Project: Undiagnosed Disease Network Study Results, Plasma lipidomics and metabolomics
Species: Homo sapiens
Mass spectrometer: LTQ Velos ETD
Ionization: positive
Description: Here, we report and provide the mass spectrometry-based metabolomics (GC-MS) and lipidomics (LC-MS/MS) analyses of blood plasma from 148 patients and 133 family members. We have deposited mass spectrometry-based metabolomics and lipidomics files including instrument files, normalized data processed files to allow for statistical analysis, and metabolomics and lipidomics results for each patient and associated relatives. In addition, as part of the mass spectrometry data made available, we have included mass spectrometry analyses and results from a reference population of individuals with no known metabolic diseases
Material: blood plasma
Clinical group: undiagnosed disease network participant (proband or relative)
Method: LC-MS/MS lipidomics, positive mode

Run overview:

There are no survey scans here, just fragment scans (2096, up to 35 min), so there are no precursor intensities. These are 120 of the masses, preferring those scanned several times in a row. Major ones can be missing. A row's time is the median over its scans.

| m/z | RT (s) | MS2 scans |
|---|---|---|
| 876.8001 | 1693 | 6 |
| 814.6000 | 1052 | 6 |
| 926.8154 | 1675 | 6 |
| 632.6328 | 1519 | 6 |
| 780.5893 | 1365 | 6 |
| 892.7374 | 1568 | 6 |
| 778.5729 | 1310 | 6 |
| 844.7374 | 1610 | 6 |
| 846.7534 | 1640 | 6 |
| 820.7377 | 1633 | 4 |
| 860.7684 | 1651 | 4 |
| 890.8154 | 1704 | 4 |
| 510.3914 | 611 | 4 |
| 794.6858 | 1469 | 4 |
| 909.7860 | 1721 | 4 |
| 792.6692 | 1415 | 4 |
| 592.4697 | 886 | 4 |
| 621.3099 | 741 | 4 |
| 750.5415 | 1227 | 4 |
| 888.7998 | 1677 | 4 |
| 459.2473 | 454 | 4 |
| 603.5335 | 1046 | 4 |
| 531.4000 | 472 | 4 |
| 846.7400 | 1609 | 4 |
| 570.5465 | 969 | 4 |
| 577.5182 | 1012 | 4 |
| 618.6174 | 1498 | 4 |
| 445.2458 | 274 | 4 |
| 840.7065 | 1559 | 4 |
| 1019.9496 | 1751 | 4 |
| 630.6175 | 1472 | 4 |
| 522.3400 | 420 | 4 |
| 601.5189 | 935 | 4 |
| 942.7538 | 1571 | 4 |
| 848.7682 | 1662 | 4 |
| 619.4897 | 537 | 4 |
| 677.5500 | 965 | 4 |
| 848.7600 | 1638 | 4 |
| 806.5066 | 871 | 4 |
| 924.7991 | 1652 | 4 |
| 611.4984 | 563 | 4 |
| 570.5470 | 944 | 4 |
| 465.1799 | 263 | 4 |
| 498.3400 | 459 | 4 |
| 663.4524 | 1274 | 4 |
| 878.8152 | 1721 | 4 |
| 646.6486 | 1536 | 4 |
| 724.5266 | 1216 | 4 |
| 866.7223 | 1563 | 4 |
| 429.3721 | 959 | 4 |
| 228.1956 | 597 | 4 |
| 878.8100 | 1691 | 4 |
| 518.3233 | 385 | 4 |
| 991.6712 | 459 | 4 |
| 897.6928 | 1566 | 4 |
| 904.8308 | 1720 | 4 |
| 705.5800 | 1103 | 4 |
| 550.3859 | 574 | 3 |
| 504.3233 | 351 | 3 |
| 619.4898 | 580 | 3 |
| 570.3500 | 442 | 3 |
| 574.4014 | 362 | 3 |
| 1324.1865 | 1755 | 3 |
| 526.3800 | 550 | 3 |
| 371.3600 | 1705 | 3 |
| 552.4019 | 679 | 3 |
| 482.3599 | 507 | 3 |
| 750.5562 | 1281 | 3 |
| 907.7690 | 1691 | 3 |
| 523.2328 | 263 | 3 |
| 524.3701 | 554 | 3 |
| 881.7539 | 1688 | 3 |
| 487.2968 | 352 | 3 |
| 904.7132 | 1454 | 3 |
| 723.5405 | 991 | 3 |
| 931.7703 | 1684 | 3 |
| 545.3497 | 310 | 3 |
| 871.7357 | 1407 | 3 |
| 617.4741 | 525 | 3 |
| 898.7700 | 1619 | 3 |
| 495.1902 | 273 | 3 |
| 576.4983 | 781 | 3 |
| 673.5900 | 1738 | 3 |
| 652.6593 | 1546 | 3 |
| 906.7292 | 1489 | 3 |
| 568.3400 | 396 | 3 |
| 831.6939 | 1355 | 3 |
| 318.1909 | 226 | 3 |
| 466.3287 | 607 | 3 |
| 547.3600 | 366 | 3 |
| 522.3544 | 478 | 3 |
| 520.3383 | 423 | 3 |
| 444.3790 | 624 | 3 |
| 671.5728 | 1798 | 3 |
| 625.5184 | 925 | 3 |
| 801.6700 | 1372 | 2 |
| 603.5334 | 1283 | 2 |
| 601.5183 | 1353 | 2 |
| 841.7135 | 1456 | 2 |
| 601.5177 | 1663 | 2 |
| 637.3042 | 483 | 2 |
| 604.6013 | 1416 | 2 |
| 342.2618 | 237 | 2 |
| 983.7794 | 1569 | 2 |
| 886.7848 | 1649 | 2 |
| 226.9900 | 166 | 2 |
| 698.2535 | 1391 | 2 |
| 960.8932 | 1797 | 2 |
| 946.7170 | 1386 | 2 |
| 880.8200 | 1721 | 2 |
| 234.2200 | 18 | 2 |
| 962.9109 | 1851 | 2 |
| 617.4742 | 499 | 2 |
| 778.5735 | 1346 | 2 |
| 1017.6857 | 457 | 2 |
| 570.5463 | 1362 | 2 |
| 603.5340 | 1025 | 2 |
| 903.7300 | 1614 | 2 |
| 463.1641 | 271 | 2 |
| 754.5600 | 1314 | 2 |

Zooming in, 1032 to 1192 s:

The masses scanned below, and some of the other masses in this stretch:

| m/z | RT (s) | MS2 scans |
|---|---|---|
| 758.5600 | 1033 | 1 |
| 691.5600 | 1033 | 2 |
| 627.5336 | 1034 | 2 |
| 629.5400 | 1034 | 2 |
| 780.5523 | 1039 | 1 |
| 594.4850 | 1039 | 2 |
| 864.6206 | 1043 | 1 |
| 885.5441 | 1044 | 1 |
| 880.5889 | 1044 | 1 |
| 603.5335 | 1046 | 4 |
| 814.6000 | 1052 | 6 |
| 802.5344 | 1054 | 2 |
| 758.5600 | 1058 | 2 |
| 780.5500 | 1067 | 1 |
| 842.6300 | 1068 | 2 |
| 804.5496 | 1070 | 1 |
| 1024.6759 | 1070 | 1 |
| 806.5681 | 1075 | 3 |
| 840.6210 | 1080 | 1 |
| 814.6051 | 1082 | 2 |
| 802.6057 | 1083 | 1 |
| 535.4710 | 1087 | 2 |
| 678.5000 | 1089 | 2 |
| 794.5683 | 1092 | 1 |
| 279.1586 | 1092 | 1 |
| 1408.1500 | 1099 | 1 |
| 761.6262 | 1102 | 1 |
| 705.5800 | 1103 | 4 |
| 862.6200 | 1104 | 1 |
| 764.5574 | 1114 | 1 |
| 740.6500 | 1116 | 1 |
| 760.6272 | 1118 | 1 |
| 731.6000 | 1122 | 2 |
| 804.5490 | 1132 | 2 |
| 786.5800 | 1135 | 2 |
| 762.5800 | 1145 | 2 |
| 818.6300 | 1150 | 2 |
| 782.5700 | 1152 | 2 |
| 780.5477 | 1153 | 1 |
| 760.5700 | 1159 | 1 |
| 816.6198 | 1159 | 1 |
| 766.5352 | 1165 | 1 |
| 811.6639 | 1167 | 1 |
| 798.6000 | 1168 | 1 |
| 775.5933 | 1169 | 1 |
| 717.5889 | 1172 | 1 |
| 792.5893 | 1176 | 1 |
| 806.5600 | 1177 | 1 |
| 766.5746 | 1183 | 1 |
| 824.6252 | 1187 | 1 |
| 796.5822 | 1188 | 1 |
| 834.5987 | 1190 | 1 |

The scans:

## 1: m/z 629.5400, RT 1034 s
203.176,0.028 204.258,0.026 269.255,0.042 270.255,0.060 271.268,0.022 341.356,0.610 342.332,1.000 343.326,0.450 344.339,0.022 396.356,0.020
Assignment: Tentative composition C41H71O4+. What was isolated is the M+2 isotope of that ion.

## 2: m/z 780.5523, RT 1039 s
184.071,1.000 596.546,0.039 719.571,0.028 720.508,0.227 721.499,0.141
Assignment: Tentative composition C44H79NO8P+.

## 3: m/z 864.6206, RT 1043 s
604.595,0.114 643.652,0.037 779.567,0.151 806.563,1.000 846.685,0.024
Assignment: Tentative composition C46H90NO11S+.

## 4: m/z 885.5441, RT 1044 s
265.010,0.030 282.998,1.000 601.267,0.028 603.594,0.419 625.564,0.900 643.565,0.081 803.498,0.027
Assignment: C45H83NaO13P+; most likely C45H83O13P as [M+Na]+. No structure assigned. A better scan would help confirm this.
Assigned peaks:
  625.564 C37H79NaO3P+
  282.998 C9H9NaO7P+

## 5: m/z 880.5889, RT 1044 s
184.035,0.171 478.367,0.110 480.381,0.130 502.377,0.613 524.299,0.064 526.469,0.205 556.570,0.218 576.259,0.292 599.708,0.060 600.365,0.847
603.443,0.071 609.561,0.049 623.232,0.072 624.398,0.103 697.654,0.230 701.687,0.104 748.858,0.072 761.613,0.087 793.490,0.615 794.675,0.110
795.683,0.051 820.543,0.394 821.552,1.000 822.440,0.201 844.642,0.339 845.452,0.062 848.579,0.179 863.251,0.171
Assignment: Elutes with scan 4, and together they fit one molecule, C45H83O13P, as [M+Na]+ there and [M+NH4]+ here. Likely the lipid PI 36:2 (C45H83O13P, [M+NH4]+). A better scan would help confirm this.
Assigned peaks:
  821.552 C43H82O12P+
  820.543 C43H81O12P+•
  761.613 C43H85O10+
  609.561 C42H73O2+
  524.299 C24H47NO9P+
  480.381 C25H55NO5P+

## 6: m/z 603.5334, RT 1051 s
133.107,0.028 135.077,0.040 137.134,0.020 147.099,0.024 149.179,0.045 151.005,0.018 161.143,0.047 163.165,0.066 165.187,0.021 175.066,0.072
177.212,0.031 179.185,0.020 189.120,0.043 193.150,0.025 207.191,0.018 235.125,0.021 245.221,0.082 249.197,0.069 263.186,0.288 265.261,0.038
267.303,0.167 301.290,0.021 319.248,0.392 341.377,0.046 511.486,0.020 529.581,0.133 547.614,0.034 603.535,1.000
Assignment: Tentative composition C39H71O4+.

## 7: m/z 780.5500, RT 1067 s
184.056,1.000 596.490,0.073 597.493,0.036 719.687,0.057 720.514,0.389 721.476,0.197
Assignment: Tentative composition C44H79NO8P+. Some main peaks are unassigned, so the spectrum may be mixed.

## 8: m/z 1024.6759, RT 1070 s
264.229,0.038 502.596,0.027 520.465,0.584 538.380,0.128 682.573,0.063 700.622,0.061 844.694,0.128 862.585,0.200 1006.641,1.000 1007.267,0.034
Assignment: Tentative composition C52H98NO18+. A better scan would help confirm this.
Assigned peaks:
  1006.641 C52H94O18+•
  700.622 C45H82NO4+

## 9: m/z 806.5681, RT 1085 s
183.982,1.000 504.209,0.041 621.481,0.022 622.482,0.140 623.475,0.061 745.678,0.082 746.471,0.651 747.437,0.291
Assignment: Tentative composition C46H81NO8P+. Some main peaks are unassigned, so the spectrum may be mixed.

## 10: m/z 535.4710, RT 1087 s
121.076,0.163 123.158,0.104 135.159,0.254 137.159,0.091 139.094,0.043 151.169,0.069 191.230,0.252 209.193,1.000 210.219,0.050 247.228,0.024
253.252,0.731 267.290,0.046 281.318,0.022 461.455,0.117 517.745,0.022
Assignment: Tentative composition C34H63O4+. A better scan would help confirm this.

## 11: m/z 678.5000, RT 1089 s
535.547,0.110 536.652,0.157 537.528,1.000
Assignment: Tentative composition C44H69ClNO2+. A better scan would help confirm this.
Assigned peaks:
  537.528 C38H67N+•

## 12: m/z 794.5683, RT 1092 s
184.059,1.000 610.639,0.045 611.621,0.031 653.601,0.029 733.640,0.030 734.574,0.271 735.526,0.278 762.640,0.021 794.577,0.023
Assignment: Tentative composition C45H81NO8P+. A better scan would help confirm this.

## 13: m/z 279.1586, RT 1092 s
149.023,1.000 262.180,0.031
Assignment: C16H23O4+; most likely C16H22O4 as [M+H]+. No structure assigned.
Assigned peaks:
  149.023 C8H5O3+
Candidates for C16H22O4 [M+H]+, with the chance of each:
  Dibutyl phthalate, CCCCOC(=O)c1ccccc1C(=O)OCCCC 0.29
  Diisobutyl phthalate, CC(C)COC(=O)c1ccccc1C(=O)OCC(C)C 0.08
  Octyl hydrogen phthalate, CCCCCCCCOC(=O)c1ccccc1C(=O)O 0.06
  MEHP, CCCCC(CC)COC(=O)c1ccccc1C(=O)O 0.05
  not listed 0.52

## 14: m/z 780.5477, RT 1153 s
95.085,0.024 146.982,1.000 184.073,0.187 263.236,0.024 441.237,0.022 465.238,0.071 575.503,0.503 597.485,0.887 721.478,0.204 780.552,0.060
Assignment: C42H80NNaO8P+; most likely C42H80NO8P as [M+Na]+. No structure assigned. Likely class: Glycerophospholipids.
Assigned peaks:
  780.552 C42H80NNaO8P+ (precursor)
  721.478 C39H71NaO8P+
  575.503 C37H67O4+
  465.238 C23H39NaO6P+
  146.982 C2H5NaO4P+

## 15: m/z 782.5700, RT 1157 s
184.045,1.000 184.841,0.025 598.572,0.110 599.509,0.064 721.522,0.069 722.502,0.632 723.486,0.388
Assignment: Tentative composition C44H81NO8P+. A better scan would help confirm this.

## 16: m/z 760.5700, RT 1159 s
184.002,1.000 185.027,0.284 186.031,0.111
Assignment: Tentative composition C45H78NO8+.

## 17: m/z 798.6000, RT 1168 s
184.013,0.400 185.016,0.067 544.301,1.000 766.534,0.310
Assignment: Tentative composition C45H85NO8P+.
Assigned peaks:
  544.301 C27H47NO8P+

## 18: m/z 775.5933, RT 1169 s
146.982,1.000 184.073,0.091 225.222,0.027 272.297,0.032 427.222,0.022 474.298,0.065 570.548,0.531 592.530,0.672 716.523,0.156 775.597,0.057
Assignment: Tentative composition C42H84N2O8P+. A better scan would help confirm this.
Assigned peaks:
  775.597 C42H84N2O8P+ (precursor)
  716.523 C39H75NO8P+
  592.530 C37H70NO4+
  474.298 C24H45NO6P+
  184.073 C5H15NO4P+

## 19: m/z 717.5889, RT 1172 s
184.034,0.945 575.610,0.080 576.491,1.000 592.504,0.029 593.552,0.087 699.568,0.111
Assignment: Tentative composition C40H82N2O6P+. A better scan would help confirm this.

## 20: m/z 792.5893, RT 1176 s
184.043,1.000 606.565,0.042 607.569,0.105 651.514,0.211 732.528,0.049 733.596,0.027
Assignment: Tentative composition C46H83NO7P+. A better scan would help confirm this.
Assigned peaks:
  607.569 C42H73NO+•

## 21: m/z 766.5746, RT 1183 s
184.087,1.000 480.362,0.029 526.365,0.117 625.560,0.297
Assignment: A weak lead: PC 36:3, C44H82NO8P, [M+H-H2O]+. A better scan would help confirm this.
Assigned peaks:
  526.365 C29H53NO5P+

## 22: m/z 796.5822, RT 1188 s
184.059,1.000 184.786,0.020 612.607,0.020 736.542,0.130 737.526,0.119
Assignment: Tentative composition C45H83NO8P+.
Assigned peaks:
  736.542 C43H77O7P+•
  184.059 C8H10NO4+

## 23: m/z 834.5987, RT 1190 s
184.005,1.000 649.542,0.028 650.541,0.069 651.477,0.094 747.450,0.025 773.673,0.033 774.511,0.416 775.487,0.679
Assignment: Tentative composition C48H85NO8P+. A better scan would help confirm this. Some main peaks are unassigned, so the spectrum may be mixed.

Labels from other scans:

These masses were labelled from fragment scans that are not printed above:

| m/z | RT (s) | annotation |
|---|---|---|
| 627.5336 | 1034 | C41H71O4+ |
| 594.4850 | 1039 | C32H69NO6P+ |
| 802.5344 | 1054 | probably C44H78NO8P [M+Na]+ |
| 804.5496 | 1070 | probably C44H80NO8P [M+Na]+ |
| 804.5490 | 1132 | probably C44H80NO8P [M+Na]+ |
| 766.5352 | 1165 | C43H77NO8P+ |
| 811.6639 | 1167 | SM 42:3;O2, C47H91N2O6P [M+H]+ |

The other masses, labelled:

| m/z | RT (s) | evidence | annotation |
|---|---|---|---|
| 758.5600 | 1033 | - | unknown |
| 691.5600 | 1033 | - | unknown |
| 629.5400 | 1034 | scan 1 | perhaps an isotope peak of C41H71O4+ |
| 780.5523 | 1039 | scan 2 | tentatively C44H79NO8P+ |
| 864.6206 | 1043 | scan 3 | tentatively C46H90NO11S+ |
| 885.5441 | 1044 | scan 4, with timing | probably [M+Na]+ of the molecule that gives 880.5889 (likely PI 36:2) |
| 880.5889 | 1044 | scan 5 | likely PI 36:2, C45H83O13P [M+NH4]+ |
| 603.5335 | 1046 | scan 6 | tentatively C39H71O4+ |
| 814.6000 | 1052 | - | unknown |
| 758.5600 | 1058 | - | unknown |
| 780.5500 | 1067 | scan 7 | tentatively C44H79NO8P+ (the spectrum may be mixed) |
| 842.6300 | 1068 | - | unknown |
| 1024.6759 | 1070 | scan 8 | tentatively C52H98NO18+ |
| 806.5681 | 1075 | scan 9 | tentatively C46H81NO8P+ (the spectrum may be mixed) |
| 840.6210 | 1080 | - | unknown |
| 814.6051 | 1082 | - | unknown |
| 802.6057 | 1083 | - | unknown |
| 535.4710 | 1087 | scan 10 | tentatively C34H63O4+ |
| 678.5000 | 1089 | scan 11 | tentatively C44H69ClNO2+ |
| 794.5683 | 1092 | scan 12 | tentatively C45H81NO8P+ |
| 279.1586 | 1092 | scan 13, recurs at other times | probably C16H22O4 [M+H]+ (perhaps background, or a peak's tail) |
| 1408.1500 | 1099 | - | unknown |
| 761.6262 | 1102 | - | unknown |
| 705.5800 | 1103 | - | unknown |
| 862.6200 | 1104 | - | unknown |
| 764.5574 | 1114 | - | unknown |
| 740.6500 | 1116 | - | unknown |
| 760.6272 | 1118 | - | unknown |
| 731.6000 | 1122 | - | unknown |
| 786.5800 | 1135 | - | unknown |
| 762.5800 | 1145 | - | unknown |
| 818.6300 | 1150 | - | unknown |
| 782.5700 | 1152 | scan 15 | tentatively C44H81NO8P+ |
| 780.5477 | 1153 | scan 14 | probably C42H80NO8P [M+Na]+ |
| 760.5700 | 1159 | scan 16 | tentatively C45H78NO8+ |
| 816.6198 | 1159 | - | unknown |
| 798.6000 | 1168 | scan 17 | tentatively C45H85NO8P+ |
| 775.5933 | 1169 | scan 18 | tentatively C42H84N2O8P+ |
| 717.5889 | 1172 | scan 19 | tentatively C40H82N2O6P+ |
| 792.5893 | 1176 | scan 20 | tentatively C46H83NO7P+ |
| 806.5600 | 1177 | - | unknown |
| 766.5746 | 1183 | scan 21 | tentatively PC 36:3, C44H82NO8P [M+H-H2O]+ |
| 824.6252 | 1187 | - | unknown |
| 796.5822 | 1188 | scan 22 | tentatively C45H83NO8P+ |
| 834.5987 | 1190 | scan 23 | tentatively C48H85NO8P+ (the spectrum may be mixed) |

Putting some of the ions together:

- At 1044 s, 2 masses probably come from one molecule, likely PI 36:2 (C45H83O13P): 880.5889 [M+NH4]+ and 885.5441 [M+Na]+.